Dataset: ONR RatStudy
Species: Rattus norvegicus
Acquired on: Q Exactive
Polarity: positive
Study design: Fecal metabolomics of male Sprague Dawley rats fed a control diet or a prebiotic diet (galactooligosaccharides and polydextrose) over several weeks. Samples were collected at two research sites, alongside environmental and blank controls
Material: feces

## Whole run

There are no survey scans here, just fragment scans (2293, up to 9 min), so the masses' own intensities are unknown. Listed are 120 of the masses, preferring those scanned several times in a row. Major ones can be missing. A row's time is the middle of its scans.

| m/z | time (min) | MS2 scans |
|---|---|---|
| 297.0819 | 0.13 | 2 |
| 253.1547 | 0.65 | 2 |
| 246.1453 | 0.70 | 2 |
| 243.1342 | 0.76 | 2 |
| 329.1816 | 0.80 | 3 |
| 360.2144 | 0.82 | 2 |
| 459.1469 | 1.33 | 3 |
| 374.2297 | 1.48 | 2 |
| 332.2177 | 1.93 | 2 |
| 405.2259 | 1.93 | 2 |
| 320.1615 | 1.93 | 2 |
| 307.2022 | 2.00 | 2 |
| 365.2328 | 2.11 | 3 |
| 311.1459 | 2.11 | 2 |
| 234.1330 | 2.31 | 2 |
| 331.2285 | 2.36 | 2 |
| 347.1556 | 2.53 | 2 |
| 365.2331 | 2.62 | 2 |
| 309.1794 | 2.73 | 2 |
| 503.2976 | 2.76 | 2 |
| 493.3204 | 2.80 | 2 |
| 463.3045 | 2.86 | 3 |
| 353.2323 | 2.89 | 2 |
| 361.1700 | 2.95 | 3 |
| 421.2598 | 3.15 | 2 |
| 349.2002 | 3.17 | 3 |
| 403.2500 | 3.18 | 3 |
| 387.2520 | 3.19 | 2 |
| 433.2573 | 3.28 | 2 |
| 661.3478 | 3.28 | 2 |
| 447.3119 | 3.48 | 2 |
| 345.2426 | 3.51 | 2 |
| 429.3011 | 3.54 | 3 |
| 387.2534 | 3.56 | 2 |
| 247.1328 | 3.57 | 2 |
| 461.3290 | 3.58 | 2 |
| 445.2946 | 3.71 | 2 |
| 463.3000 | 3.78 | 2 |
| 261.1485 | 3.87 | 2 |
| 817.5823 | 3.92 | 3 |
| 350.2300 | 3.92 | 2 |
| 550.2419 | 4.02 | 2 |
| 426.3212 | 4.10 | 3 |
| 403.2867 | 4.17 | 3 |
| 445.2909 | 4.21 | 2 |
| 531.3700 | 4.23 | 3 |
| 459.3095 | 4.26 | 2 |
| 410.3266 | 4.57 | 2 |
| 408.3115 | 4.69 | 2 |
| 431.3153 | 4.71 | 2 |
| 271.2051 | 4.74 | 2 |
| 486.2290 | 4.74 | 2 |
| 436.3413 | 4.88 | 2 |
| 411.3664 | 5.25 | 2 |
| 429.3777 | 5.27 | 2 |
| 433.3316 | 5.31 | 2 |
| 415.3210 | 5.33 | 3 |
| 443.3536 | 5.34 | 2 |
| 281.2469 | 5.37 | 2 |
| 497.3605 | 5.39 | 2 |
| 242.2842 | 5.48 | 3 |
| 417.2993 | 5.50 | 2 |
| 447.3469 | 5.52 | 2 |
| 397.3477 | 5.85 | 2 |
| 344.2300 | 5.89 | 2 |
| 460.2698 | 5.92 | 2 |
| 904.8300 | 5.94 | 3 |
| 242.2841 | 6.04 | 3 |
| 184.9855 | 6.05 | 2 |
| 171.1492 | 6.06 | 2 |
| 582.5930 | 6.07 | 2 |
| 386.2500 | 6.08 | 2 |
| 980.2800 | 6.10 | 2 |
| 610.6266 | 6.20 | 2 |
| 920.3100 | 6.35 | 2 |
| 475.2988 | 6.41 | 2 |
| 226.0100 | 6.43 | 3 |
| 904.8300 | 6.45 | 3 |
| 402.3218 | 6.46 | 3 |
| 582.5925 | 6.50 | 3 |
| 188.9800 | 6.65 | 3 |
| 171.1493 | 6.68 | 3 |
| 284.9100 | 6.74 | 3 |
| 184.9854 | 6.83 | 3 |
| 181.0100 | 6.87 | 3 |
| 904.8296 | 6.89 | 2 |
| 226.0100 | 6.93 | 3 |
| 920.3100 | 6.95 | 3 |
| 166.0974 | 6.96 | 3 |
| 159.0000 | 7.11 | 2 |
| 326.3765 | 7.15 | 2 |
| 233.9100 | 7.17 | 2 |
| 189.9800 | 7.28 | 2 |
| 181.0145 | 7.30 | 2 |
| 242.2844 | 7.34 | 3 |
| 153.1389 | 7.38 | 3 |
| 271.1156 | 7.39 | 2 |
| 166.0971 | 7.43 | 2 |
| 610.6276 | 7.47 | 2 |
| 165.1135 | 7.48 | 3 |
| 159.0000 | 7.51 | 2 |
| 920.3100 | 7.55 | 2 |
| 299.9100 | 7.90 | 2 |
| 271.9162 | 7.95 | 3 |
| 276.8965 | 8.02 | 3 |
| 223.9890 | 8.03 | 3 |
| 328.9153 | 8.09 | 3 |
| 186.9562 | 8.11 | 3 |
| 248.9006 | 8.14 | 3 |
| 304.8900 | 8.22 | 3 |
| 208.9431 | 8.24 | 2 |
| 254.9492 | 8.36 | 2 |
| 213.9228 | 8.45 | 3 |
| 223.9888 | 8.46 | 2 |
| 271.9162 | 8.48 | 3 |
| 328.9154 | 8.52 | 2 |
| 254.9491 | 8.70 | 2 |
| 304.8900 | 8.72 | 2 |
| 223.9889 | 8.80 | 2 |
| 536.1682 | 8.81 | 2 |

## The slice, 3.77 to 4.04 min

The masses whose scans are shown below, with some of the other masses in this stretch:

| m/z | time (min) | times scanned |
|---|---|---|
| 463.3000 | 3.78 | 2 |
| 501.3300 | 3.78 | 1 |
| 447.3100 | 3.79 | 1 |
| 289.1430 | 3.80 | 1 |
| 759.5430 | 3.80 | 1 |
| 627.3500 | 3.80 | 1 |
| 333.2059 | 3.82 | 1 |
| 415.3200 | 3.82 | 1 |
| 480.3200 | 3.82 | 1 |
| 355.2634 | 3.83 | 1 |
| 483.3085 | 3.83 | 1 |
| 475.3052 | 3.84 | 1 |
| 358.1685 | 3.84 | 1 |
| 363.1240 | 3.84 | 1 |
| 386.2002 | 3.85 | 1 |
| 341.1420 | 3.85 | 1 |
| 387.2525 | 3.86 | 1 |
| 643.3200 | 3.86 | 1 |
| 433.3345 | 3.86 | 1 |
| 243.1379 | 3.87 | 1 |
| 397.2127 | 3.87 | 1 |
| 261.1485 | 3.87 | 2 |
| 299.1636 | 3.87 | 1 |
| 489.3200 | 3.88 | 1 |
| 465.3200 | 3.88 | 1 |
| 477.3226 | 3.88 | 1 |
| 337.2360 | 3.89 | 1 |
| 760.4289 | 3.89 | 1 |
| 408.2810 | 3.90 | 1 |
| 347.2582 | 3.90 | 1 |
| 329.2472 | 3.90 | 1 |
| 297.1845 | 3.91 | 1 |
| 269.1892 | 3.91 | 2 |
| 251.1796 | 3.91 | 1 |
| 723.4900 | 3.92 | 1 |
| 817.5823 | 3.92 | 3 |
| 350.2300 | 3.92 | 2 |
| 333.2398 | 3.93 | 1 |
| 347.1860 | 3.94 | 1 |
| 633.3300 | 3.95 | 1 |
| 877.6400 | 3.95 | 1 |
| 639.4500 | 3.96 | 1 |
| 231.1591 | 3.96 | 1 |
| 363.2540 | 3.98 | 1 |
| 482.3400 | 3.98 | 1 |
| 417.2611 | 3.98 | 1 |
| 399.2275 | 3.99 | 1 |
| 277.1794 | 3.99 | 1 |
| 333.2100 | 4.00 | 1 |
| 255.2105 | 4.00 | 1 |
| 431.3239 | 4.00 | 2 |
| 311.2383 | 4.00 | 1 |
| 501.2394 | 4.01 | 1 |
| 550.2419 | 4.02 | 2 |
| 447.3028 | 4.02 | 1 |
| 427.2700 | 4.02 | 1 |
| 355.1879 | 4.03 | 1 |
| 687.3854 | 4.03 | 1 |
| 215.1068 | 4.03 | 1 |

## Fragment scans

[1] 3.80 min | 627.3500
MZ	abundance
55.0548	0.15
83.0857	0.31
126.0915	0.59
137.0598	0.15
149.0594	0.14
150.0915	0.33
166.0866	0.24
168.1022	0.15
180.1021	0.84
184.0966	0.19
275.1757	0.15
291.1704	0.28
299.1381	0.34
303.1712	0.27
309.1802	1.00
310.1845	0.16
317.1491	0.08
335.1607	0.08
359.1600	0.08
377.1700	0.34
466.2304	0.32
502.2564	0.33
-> Fragments with one fitting formula: 83.0857 C6H11+, 55.0548 C4H7+. No confident formula. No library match.

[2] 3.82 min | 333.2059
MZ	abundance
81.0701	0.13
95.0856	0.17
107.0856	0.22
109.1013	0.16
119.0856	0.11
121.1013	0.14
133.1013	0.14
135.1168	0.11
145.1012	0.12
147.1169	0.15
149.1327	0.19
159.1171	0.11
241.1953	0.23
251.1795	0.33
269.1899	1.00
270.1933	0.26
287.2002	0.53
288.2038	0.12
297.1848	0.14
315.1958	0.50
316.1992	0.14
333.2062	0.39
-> Ion C20H29O4+, likely [M+H]+ of C20H28O4; structure open. (p = 0.93).
Assigned peaks:
  81.0701 = C6H9+
  95.0856 = C7H11+
  107.0856 = C8H11+
  109.1013 = C8H13+
  119.0856 = C9H11+
  133.1013 = C10H13+
  135.1168 = C10H15+ loss of C10H14O4
  145.1012 = C11H13+ loss of C9H16O4
  147.1169 = C11H15+ loss of C9H14O4
  149.1327 = C11H17+ loss of C9H12O4
  159.1171 = C12H15+ loss of C8H14O4
  241.1953 = C18H25+ loss of C2H4O4
  251.1795 = C19H23+
  269.1899 = C19H25O+ loss of CH2O2 + H2O
  287.2002 = C19H27O2+ loss of CH2O2
  297.1848 = C20H25O2+ loss of 2 H2O
  315.1958 = C20H27O3+ loss of H2O
  333.2062 = C20H29O4+ precursor

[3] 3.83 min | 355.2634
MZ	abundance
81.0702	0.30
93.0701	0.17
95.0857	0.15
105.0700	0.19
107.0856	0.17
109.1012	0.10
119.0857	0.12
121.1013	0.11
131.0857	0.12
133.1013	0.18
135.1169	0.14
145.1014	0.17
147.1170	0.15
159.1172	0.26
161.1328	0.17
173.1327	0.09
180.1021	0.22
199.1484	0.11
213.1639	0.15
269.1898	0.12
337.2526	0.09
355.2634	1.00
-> Ion formula C24H35O2+; adduct and structure open. (p = 1.00). Class: Steroids and steroid derivatives.
Assigned peaks:
  81.0702 = C6H9+
  93.0701 = C7H9+
  95.0857 = C7H11+
  105.0700 = C8H9+
  107.0856 = C8H11+
  109.1012 = C8H13+
  119.0857 = C9H11+
  131.0857 = C10H11+
  133.1013 = C10H13+
  135.1169 = C10H15+
  145.1014 = C11H13+
  147.1170 = C11H15+
  159.1172 = C12H15+ loss of C12H20O2
  161.1328 = C12H17+ loss of C12H18O2
  173.1327 = C13H17+ loss of C11H18O2
  199.1484 = C15H19+ loss of C9H16O2
  213.1639 = C16H21+ loss of C8H14O2
  269.1898 = C19H25O+ loss of C5H10O
  337.2526 = C24H33O+ loss of H2O
  355.2634 = C24H35O2+ precursor

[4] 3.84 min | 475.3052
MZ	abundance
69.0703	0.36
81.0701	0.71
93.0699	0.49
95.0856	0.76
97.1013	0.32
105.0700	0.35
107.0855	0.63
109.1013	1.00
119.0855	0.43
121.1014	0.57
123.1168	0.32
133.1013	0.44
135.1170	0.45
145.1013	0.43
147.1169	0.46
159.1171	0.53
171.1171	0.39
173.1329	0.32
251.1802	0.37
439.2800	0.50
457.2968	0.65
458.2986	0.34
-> Tentative composition C28H43O6+. The call may need more than this one scan. (p = 0.57).
Assigned peaks:
  69.0703 = C5H9+
  81.0701 = C6H9+
  93.0699 = C7H9+
  95.0856 = C7H11+
  97.1013 = C7H13+
  105.0700 = C8H9+
  107.0855 = C8H11+
  109.1013 = C8H13+
  119.0855 = C9H11+
  123.1168 = C9H15+
  133.1013 = C10H13+
  135.1170 = C10H15+
  145.1013 = C11H13+
  147.1169 = C11H15+
  159.1171 = C12H15+
  171.1171 = C13H15+
  173.1329 = C13H17+
  251.1802 = C19H23+
  457.2968 = C28H41O5+ loss of H2O

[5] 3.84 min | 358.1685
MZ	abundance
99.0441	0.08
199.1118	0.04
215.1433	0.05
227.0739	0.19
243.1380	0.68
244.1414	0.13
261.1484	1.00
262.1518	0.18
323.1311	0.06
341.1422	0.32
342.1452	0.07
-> Ion C17H28NO5S+, likely [M+NH4]+ of C17H24O5S; structure open. (p = 0.97).
Assigned peaks:
  99.0441 = C5H7O2+
  199.1118 = C14H15O+
  215.1433 = C15H19O+
  227.0739 = C11H15O3S+ loss of C6H13NO2
  243.1380 = C16H19O2+
  261.1484 = C16H21O3+
  323.1311 = C17H23O4S+ loss of H2O + NH3
  341.1422 = C17H25O5S+ loss of NH3

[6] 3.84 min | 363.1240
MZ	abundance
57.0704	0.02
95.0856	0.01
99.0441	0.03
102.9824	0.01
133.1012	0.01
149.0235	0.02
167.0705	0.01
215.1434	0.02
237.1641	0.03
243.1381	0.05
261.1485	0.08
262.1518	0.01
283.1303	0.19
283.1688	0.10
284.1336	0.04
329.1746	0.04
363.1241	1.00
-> Appears at about the same time as scan 5, and together they fit one molecule, C17H24O5S, as [M+NH4]+ there and [M+Na]+ here. That would make the ion C17H24NaO5S+.
Assigned peaks:
  57.0704 = C4H9+
  95.0856 = C7H11+
  99.0441 = C5H7O2+
  102.9824 = CH4NaO2S+
  133.1012 = C10H13+
  149.0235 = C8H5O3+
  167.0705 = C9H11O3+ loss of C8H13NaO2S
  215.1434 = C15H19O+ loss of C2H5NaO4S
  261.1485 = C16H21O3+ loss of CH3NaO2S
  283.1303 = C16H20NaO3+ loss of CH4O2S
  283.1688 = C17H24NaO2+ loss of SO3
  363.1241 = C17H24NaO5S+ precursor

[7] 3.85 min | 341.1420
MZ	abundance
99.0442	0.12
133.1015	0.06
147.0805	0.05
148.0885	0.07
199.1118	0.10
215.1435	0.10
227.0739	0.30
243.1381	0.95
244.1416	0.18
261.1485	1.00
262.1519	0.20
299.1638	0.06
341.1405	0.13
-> Appears at about the same time as scan 5, and the two masses fit one molecule, C17H24O5S, as [M+NH4]+ there and [M+H]+ here. The ion is then C17H25O5S+.
Assigned peaks:
  99.0442 = C5H7O2+
  133.1015 = C10H13+
  147.0805 = C10H11O+ loss of C7H14O4S
  199.1118 = C14H15O+
  215.1435 = C15H19O+ loss of C2H6O4S
  227.0739 = C11H15O3S+ loss of C6H10O2
  243.1381 = C16H19O2+
  261.1485 = C16H21O3+ loss of CH4O2S
  341.1405 = C17H25O5S+ precursor

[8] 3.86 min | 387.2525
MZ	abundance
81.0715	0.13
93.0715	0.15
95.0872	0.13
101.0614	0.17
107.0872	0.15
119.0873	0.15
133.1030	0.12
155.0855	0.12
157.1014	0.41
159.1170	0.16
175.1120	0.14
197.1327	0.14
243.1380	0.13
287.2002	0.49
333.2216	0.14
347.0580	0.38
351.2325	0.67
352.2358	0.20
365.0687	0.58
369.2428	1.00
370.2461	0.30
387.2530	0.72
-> Ion formula C24H35O4+; adduct and structure open. (p = 1.00). Class: Steroids and steroid derivatives.
Assigned peaks:
  155.0855 = C12H11+
  157.1014 = C12H13+
  159.1170 = C12H15+
  175.1120 = C12H15O+
  197.1327 = C15H17+ loss of C9H18O4
  243.1380 = C16H19O2+ loss of C8H16O2
  287.2002 = C19H27O2+ loss of C5H8O2
  333.2216 = C24H29O+ loss of 3 H2O
  351.2325 = C24H31O2+ loss of 2 H2O
  369.2428 = C24H33O3+ loss of H2O
  387.2530 = C24H35O4+ precursor

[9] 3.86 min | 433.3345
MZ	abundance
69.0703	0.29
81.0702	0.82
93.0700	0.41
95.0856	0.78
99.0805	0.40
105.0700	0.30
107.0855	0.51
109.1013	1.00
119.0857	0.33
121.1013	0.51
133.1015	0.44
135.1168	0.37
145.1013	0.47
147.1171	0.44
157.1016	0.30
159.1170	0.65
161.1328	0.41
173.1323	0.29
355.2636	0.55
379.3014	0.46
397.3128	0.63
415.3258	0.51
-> Ion formula C27H45O4+; adduct and structure open. (p = 1.00). Class: Steroids and steroid derivatives.
Assigned peaks:
  69.0703 = C5H9+
  81.0702 = C6H9+
  93.0700 = C7H9+
  95.0856 = C7H11+
  99.0805 = C6H11O+
  105.0700 = C8H9+
  107.0855 = C8H11+
  109.1013 = C8H13+
  119.0857 = C9H11+
  133.1015 = C10H13+
  135.1168 = C10H15+
  145.1013 = C11H13+
  147.1171 = C11H15+
  157.1016 = C12H13+
  159.1170 = C12H15+
  161.1328 = C12H17+
  173.1323 = C13H17+
  355.2636 = C24H35O2+
  379.3014 = C27H39O+ loss of 3 H2O
  397.3128 = C27H41O2+ loss of 2 H2O

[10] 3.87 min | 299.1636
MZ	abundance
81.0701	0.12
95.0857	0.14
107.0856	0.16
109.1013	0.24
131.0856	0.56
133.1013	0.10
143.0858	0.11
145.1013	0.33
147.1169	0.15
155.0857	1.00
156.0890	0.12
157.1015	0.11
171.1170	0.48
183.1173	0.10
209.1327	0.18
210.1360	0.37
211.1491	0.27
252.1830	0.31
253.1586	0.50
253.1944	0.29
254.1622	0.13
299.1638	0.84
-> Ion formula C19H23O3+; adduct and structure open. (p = 1.00).
Structure candidates for C19H22O3 [M+H]+, most likely first:
  CC(=O)c1ccc2c(c1)C1C(=O)OCC3(C)CCCC2(C)C13: 0.07
  CC(C)c1ccc2c(c1)C(=O)CC1C3(C)CCCC21OC3=O: 0.04
  something else: 0.89
Assigned peaks:
  81.0701 = C6H9+
  95.0857 = C7H11+
  107.0856 = C8H11+ loss of C11H12O3
  109.1013 = C8H13+ loss of C11H10O3
  131.0856 = C10H11+ loss of C9H12O3
  133.1013 = C10H13+ loss of C9H10O3
  143.0858 = C11H11+ loss of C8H12O3
  145.1013 = C11H13+ loss of C8H10O3
  147.1169 = C11H15+ loss of C8H8O3
  155.0857 = C12H11+ loss of C7H12O3
  157.1015 = C12H13+ loss of C7H10O3
  171.1170 = C13H15+ loss of C6H8O3
  183.1173 = C14H15+ loss of C5H8O3
  209.1327 = C16H17+ loss of C3H6O3
  211.1491 = C16H19+ loss of C3H4O3
  253.1586 = C18H21O+ loss of CH2O2
  299.1638 = C19H23O3+ precursor

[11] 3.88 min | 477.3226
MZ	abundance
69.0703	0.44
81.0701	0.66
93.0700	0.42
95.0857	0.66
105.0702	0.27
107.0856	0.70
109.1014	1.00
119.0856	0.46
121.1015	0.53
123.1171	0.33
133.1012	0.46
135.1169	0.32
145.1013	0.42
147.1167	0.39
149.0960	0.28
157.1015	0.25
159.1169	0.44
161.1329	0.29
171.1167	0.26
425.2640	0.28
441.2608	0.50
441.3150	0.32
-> Tentative composition C28H45O6+. (p = 0.86).
Structure candidates for C28H44O6 [M+H]+, most likely first:
  C=C(CC(O)C(C)(O)C1CCC2(O)C3=CC(=O)C4CC(O)C(O)CC4(C)C3CCC12C)C(C)C: 0.14
  something else: 0.86
Assigned peaks:
  69.0703 = C5H9+
  81.0701 = C6H9+
  93.0700 = C7H9+
  95.0857 = C7H11+
  105.0702 = C8H9+
  107.0856 = C8H11+
  109.1014 = C8H13+
  119.0856 = C9H11+
  123.1171 = C9H15+
  133.1012 = C10H13+
  135.1169 = C10H15+
  145.1013 = C11H13+
  147.1167 = C11H15+
  149.0960 = C10H13O+
  157.1015 = C12H13+
  159.1169 = C12H15+
  161.1329 = C12H17+
  171.1167 = C13H15+

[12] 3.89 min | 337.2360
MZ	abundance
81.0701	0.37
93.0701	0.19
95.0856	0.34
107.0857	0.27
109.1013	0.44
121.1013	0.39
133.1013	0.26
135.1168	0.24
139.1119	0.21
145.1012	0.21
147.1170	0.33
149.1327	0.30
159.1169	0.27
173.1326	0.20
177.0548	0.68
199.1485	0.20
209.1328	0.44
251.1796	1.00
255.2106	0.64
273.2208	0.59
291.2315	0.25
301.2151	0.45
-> Ion C20H33O4+, likely [M+H]+ of C20H32O4; structure open. (p = 0.93).
Assigned peaks:
  81.0701 = C6H9+
  93.0701 = C7H9+
  95.0856 = C7H11+
  107.0857 = C8H11+
  109.1013 = C8H13+
  133.1013 = C10H13+
  135.1168 = C10H15+
  139.1119 = C9H15O+ loss of C11H18O3
  145.1012 = C11H13+ loss of C9H20O4
  147.1170 = C11H15+ loss of C9H18O4
  149.1327 = C11H17+ loss of C9H16O4
  159.1169 = C12H15+ loss of C8H18O4
  173.1326 = C13H17+ loss of C7H16O4
  177.0548 = C10H9O3+
  251.1796 = C19H23+
  255.2106 = C19H27+
  273.2208 = C19H29O+ loss of CH2O2 + H2O
  291.2315 = C19H31O2+ loss of CH2O2
  301.2151 = C20H29O2+ loss of 2 H2O

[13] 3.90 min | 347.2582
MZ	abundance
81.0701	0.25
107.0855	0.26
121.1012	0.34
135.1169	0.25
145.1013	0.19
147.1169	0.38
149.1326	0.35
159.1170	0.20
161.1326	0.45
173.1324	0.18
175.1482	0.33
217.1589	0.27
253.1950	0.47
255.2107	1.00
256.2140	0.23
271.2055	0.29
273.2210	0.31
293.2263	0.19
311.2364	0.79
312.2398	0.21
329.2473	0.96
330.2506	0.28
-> Ion formula C22H35O3+; adduct and structure open. (p = 1.00).
Structure candidates, most likely first:
  CC1C(=O)OC2CC3C4CCC5CC(O)CCC5(C)C4CCC3(C)C21 as [M+H]+: 0.13
  Dinordeoxycholic acid, CC(C(=O)O)C1CCC2C3CCC4CC(O)CCC4(C)C3CC(O)C12C as [M+H-H2O]+: 0.06
  Bis-nor-chenodeoxycholic-acid, CC(C(=O)O)C1CCC2C3C(O)CC4CC(O)CCC4(C)C3CCC12C as [M+H-H2O]+: 0.04
  something else: 0.77
Assigned peaks:
  81.0701 = C6H9+
  107.0855 = C8H11+
  135.1169 = C10H15+
  145.1013 = C11H13+
  147.1169 = C11H15+
  149.1326 = C11H17+ loss of C11H18O3
  159.1170 = C12H15+ loss of C10H20O3
  161.1326 = C12H17+ loss of C10H18O3
  173.1324 = C13H17+ loss of C9H18O3
  175.1482 = C13H19+ loss of C9H16O3
  217.1589 = C15H21O+ loss of C7H14O2
  253.1950 = C19H25+
  255.2107 = C19H27+ loss of C3H8O3
  271.2055 = C19H27O+ loss of C3H8O2
  273.2210 = C19H29O+ loss of C3H6O2
  293.2263 = C22H29+ loss of 3 H2O
  311.2364 = C22H31O+ loss of 2 H2O
  329.2473 = C22H33O2+ loss of H2O

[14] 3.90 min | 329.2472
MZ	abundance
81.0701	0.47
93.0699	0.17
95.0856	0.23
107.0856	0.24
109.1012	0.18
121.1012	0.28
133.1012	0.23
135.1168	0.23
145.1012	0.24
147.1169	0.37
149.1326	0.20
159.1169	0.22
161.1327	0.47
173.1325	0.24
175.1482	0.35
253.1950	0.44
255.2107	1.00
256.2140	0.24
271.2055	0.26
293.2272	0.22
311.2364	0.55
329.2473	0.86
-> Ion formula C22H33O2+; adduct and structure open. (p = 1.00). Class: Steroids and steroid derivatives.
Assigned peaks:
  81.0701 = C6H9+
  93.0699 = C7H9+
  95.0856 = C7H11+
  107.0856 = C8H11+
  109.1012 = C8H13+
  133.1012 = C10H13+ loss of C12H20O2
  135.1168 = C10H15+ loss of C12H18O2
  145.1012 = C11H13+ loss of C11H20O2
  147.1169 = C11H15+ loss of C11H18O2
  149.1326 = C11H17+ loss of C11H16O2
  159.1169 = C12H15+ loss of C10H18O2
  161.1327 = C12H17+ loss of C10H16O2
  173.1325 = C13H17+ loss of C9H16O2
  175.1482 = C13H19+ loss of C9H14O2
  253.1950 = C19H25+ loss of C3H8O2
  255.2107 = C19H27+ loss of C3H6O2
  271.2055 = C19H27O+ loss of C3H6O
  293.2272 = C22H29+ loss of 2 H2O
  311.2364 = C22H31O+ loss of H2O
  329.2473 = C22H33O2+ precursor

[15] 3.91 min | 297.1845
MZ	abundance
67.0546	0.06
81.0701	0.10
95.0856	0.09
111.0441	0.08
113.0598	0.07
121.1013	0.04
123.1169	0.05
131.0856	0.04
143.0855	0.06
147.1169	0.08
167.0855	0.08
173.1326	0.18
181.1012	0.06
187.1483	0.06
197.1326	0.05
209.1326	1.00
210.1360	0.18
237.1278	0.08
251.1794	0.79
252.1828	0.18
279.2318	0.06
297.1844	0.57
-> Ion formula C20H25O2+; adduct and structure open. (p = 1.00).
Assigned peaks:
  67.0546 = C5H7+
  81.0701 = C6H9+
  95.0856 = C7H11+
  111.0441 = C6H7O2+ loss of C14H18
  113.0598 = C6H9O2+ loss of C14H16
  123.1169 = C9H15+ loss of C11H10O2
  131.0856 = C10H11+ loss of C10H14O2
  143.0855 = C11H11+ loss of C9H14O2
  147.1169 = C11H15+ loss of C9H10O2
  167.0855 = C13H11+ loss of C7H14O2
  173.1326 = C13H17+ loss of C7H8O2
  181.1012 = C14H13+ loss of C6H12O2
  187.1483 = C14H19+ loss of C6H6O2
  197.1326 = C15H17+ loss of C5H8O2
  209.1326 = C16H17+ loss of C4H8O2
  237.1278 = C17H17O+ loss of C3H8O
  251.1794 = C19H23+ loss of CH2O2
  297.1844 = C20H25O2+ precursor

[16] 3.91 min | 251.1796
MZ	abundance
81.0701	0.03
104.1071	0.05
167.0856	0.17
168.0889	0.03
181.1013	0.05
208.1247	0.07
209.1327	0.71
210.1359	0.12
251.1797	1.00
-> Ion formula C19H23+; adduct and structure open. (p = 1.00).
Assigned peaks:
  81.0701 = C6H9+ loss of C13H14
  167.0856 = C13H11+ loss of C6H12
  181.1013 = C14H13+ loss of C5H10
  209.1327 = C16H17+ loss of C3H6
  251.1797 = C19H23+ precursor

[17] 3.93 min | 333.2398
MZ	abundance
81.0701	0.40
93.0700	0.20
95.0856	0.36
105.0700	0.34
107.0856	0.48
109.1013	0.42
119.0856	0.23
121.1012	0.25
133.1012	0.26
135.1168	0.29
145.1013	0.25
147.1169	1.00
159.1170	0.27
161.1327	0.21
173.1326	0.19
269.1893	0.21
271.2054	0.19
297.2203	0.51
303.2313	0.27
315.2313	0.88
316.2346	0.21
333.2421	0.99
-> Ion C21H33O3+, likely [M+H]+ of C21H32O3; structure open. (p = 0.87).
Assigned peaks:
  81.0701 = C6H9+
  93.0700 = C7H9+
  95.0856 = C7H11+
  105.0700 = C8H9+
  107.0856 = C8H11+
  109.1013 = C8H13+
  119.0856 = C9H11+
  133.1012 = C10H13+
  135.1168 = C10H15+ loss of C11H18O3
  145.1013 = C11H13+ loss of C10H20O3
  147.1169 = C11H15+ loss of C10H18O3
  159.1170 = C12H15+ loss of C9H18O3
  161.1327 = C12H17+ loss of C9H16O3
  173.1326 = C13H17+ loss of C8H16O3
  269.1893 = C19H25O+
  271.2054 = C19H27O+ loss of C2H6O2
  297.2203 = C21H29O+ loss of 2 H2O
  303.2313 = C20H31O2+ loss of CH2O
  315.2313 = C21H31O2+ loss of H2O
  333.2421 = C21H33O3+ precursor

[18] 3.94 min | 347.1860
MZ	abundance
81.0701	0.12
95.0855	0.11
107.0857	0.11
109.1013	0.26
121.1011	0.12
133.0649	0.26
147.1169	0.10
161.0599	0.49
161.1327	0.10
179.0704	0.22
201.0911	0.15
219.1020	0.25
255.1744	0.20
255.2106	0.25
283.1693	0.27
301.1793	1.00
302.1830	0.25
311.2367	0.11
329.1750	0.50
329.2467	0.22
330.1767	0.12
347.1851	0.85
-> Ion formula C20H27O5+; adduct and structure open. (p = 1.00).
Assigned peaks:
  81.0701 = C6H9+
  95.0855 = C7H11+
  107.0857 = C8H11+
  109.1013 = C8H13+
  133.0649 = C9H9O+
  147.1169 = C11H15+
  161.0599 = C10H9O2+ loss of C10H18O3
  161.1327 = C12H17+ loss of C8H10O5
  179.0704 = C10H11O3+ loss of C10H16O2
  201.0911 = C13H13O2+ loss of C7H14O3
  219.1020 = C13H15O3+ loss of C7H12O2
  255.1744 = C18H23O+ loss of C2H4O4
  283.1693 = C19H23O2+ loss of CH2O2 + H2O
  301.1793 = C19H25O3+ loss of CH2O2
  329.1750 = C20H25O4+ loss of H2O
  347.1851 = C20H27O5+ precursor

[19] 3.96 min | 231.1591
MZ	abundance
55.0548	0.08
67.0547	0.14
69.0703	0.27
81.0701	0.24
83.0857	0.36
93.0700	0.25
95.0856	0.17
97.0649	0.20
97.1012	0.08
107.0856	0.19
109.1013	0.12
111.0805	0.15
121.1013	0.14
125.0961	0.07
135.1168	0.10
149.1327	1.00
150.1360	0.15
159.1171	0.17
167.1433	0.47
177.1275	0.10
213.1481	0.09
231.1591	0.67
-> Ion formula C12H23O4+; adduct and structure open. (p = 1.00).
Assigned peaks:
  55.0548 = C4H7+ loss of C8H16O4
  67.0547 = C5H7+ loss of C7H16O4
  69.0703 = C5H9+ loss of C7H14O4
  81.0701 = C6H9+ loss of C6H14O4
  83.0857 = C6H11+ loss of C6H12O4
  93.0700 = C7H9+
  95.0856 = C7H11+ loss of C5H12O4
  97.0649 = C6H9O+ loss of C6H14O3
  97.1012 = C7H13+ loss of C5H10O4
  107.0856 = C8H11+
  109.1013 = C8H13+ loss of C4H10O4
  111.0805 = C7H11O+ loss of C5H12O3
  125.0961 = C8H13O+ loss of C4H10O3
  135.1168 = C10H15+
  149.1327 = C11H17+
  159.1171 = C12H15+
  167.1433 = C11H19O+ loss of CH2O2 + H2O
  177.1275 = C12H17O+ loss of 3 H2O
  213.1481 = C12H21O3+ loss of H2O
  231.1591 = C12H23O4+ precursor

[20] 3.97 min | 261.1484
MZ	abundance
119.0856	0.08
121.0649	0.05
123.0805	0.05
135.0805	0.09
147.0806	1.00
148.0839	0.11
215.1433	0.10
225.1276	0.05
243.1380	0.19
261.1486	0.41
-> Ion formula C16H21O3+; adduct and structure open. (p = 1.00).
Assigned peaks:
  119.0856 = C9H11+ loss of C7H10O3
  121.0649 = C8H9O+ loss of C8H12O2
  123.0805 = C8H11O+ loss of C8H10O2
  135.0805 = C9H11O+ loss of C7H10O2
  147.0806 = C10H11O+ loss of C6H10O2
  215.1433 = C15H19O+ loss of CH2O2
  225.1276 = C16H17O+ loss of 2 H2O
  243.1380 = C16H19O2+ loss of H2O
  261.1486 = C16H21O3+ precursor

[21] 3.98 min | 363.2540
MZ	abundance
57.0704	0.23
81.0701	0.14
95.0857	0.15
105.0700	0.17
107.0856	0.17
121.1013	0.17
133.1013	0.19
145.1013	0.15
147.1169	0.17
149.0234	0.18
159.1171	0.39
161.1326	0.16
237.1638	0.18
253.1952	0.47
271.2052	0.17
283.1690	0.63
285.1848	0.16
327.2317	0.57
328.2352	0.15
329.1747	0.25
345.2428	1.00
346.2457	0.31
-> Ion formula C22H35O4+; adduct and structure open. (p = 1.00). Class: Steroids and steroid derivatives.
Assigned peaks:
  57.0704 = C4H9+
  81.0701 = C6H9+
  95.0857 = C7H11+
  105.0700 = C8H9+
  107.0856 = C8H11+
  133.1013 = C10H13+
  145.1013 = C11H13+
  147.1169 = C11H15+
  149.0234 = C8H5O3+
  159.1171 = C12H15+
  161.1326 = C12H17+
  253.1952 = C19H25+
  271.2052 = C19H27O+ loss of C3H8O3
  283.1690 = C19H23O2+
  285.1848 = C19H25O2+
  327.2317 = C22H31O2+ loss of 2 H2O
  345.2428 = C22H33O3+ loss of H2O

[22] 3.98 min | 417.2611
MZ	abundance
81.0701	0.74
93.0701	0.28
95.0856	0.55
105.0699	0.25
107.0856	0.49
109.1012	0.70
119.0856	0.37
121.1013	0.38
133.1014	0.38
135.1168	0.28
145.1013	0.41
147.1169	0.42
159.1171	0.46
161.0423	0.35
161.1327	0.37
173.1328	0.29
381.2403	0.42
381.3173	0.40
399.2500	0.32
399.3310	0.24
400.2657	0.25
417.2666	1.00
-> Ion C25H37O5+; neutral C25H36O5, RDBE 8; structure open.
Assigned peaks:
  81.0701 = C6H9+
  93.0701 = C7H9+
  95.0856 = C7H11+
  105.0699 = C8H9+
  107.0856 = C8H11+
  109.1012 = C8H13+
  119.0856 = C9H11+
  133.1014 = C10H13+
  135.1168 = C10H15+
  145.1013 = C11H13+
  147.1169 = C11H15+
  159.1171 = C12H15+
  161.1327 = C12H17+
  173.1328 = C13H17+
  381.2403 = C25H33O3+ loss of 2 H2O
  417.2666 = C25H37O5+ precursor

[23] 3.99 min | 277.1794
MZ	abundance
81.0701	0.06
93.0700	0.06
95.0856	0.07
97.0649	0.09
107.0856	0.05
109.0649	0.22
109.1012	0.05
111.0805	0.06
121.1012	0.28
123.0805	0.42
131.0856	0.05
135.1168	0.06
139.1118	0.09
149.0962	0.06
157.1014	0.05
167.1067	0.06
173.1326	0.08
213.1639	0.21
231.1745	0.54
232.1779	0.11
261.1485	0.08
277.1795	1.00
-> Ion formula C17H25O3+; adduct and structure open. (p = 1.00).
Assigned peaks:
  81.0701 = C6H9+ loss of C11H16O3
  93.0700 = C7H9+ loss of C10H16O3
  95.0856 = C7H11+ loss of C10H14O3
  97.0649 = C6H9O+ loss of C11H16O2
  107.0856 = C8H11+ loss of C9H14O3
  109.0649 = C7H9O+ loss of C10H16O2
  109.1012 = C8H13+ loss of C9H12O3
  111.0805 = C7H11O+ loss of C10H14O2
  123.0805 = C8H11O+ loss of C9H14O2
  131.0856 = C10H11+ loss of C7H14O3
  135.1168 = C10H15+ loss of C7H10O3
  139.1118 = C9H15O+ loss of C8H10O2
  149.0962 = C10H13O+ loss of C7H12O2
  157.1014 = C12H13+ loss of C5H12O3
  167.1067 = C10H15O2+ loss of C7H10O
  173.1326 = C13H17+ loss of C4H8O3
  213.1639 = C16H21+ loss of CH2O2 + H2O
  231.1745 = C16H23O+ loss of CH2O2
  261.1485 = C16H21O3+ loss of CH4
  277.1795 = C17H25O3+ precursor

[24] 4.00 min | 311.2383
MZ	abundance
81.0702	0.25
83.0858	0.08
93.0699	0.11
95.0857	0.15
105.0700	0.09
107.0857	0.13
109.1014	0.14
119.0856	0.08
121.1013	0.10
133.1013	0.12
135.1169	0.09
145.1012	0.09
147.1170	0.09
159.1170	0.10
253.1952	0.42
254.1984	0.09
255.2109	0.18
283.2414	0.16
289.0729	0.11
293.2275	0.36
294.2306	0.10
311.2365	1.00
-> Tentative composition C22H31O+. (p = 0.79).
Assigned peaks:
  81.0702 = C6H9+
  83.0858 = C6H11+
  93.0699 = C7H9+
  95.0857 = C7H11+
  105.0700 = C8H9+
  107.0857 = C8H11+
  109.1014 = C8H13+
  119.0856 = C9H11+ loss of C13H20O
  133.1013 = C10H13+ loss of C12H18O
  135.1169 = C10H15+ loss of C12H16O
  145.1012 = C11H13+ loss of C11H18O
  147.1170 = C11H15+ loss of C11H16O
  159.1170 = C12H15+ loss of C10H16O
  253.1952 = C19H25+ loss of C3H6O
  255.2109 = C19H27+ loss of C3H4O
  283.2414 = C21H31+ loss of CO
  293.2275 = C22H29+ loss of H2O
  311.2365 = C22H31O+ precursor

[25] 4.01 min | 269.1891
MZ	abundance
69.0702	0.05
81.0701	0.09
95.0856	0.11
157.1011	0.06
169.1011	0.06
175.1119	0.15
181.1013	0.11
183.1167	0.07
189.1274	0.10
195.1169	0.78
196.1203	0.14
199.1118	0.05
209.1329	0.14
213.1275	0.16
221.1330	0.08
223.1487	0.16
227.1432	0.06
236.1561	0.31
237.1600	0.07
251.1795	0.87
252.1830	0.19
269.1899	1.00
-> Ion formula C19H25O+; adduct and structure open. (p = 1.00).
Assigned peaks:
  69.0702 = C5H9+
  81.0701 = C6H9+ loss of C13H16O
  95.0856 = C7H11+ loss of C12H14O
  157.1011 = C12H13+ loss of C7H12O
  169.1011 = C13H13+ loss of C6H12O
  175.1119 = C12H15O+ loss of C7H10
  181.1013 = C14H13+ loss of C5H12O
  183.1167 = C14H15+ loss of C5H10O
  189.1274 = C13H17O+ loss of C6H8
  195.1169 = C15H15+ loss of C4H10O
  199.1118 = C14H15O+ loss of C5H10
  209.1329 = C16H17+ loss of C3H8O
  213.1275 = C15H17O+ loss of C4H8
  221.1330 = C17H17+
  223.1487 = C17H19+ loss of C2H6O
  227.1432 = C16H19O+ loss of C3H6
  236.1561 = C18H20+•
  251.1795 = C19H23+ loss of H2O
  269.1899 = C19H25O+ precursor

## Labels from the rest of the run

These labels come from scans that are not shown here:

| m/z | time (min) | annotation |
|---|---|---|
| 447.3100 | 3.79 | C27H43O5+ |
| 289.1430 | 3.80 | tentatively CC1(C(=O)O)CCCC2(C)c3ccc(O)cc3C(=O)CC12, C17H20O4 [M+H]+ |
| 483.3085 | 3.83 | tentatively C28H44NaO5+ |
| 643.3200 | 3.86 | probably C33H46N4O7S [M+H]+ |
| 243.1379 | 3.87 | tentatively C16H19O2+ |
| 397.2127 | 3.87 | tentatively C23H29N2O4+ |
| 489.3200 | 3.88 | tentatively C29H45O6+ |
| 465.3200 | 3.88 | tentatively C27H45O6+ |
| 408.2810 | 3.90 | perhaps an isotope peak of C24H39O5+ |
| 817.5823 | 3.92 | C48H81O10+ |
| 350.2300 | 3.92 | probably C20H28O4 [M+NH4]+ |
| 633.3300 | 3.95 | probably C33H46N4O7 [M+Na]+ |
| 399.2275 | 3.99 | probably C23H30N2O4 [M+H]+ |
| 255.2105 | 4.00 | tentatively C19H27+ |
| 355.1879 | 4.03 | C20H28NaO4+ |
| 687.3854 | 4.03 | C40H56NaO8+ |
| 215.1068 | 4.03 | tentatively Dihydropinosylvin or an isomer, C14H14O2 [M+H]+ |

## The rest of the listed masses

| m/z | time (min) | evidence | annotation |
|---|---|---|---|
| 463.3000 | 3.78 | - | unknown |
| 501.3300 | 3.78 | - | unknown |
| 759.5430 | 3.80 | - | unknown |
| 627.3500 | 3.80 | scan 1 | unknown |
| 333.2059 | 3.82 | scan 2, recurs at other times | probably C20H28O4 [M+H]+ (perhaps background, or a peak's tail) |
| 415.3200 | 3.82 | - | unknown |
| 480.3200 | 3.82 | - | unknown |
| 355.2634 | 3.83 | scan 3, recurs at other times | C24H35O2+ (perhaps background, or a peak's tail) |
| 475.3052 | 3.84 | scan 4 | tentatively C28H43O6+ |
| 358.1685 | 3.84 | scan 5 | probably C17H24O5S [M+NH4]+ |
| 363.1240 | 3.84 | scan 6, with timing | probably [M+Na]+ of the molecule that gives 358.1685 (C17H24O5S) |
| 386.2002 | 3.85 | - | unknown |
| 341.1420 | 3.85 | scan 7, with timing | probably [M+H]+ of the molecule that gives 358.1685 (C17H24O5S) |
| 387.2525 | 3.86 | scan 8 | C24H35O4+ |
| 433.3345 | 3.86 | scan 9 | C27H45O4+ |
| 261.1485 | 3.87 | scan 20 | C16H21O3+ |
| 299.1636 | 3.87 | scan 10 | C19H23O3+ |
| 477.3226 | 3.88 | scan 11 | tentatively C28H45O6+ |
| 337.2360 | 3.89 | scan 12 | probably C20H32O4 [M+H]+ |
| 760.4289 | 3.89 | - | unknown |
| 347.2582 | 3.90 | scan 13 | C22H35O3+ |
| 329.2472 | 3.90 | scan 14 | C22H33O2+ |
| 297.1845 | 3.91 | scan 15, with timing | probably [M+H-2H2O]+ of the molecule that gives 350.2300 (C20H28O4) |
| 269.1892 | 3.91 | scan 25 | C19H25O+ |
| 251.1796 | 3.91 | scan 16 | C19H23+ |
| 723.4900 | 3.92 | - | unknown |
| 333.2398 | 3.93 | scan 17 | probably C21H32O3 [M+H]+ |
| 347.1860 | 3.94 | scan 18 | C20H27O5+ |
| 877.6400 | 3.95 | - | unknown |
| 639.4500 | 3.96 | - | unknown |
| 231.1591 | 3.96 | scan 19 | C12H23O4+ |
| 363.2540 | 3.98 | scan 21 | C22H35O4+ |
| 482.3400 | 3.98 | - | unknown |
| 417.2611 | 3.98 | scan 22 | C25H37O5+ |
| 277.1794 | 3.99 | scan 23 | C17H25O3+ |
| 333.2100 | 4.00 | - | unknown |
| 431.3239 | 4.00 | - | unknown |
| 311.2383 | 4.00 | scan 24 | tentatively C22H31O+ |
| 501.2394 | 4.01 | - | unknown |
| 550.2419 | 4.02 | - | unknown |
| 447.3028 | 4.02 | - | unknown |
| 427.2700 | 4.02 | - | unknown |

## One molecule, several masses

- At 3.84 min, 3 masses probably come from one molecule, C17H24O5S: 358.1685 [M+NH4]+, 341.1420 [M+H]+ and 363.1240 [M+Na]+.
- At 3.92 min, 2 masses probably come from one molecule, C20H28O4: 350.2300 [M+NH4]+ and 297.1845 [M+H-2H2O]+.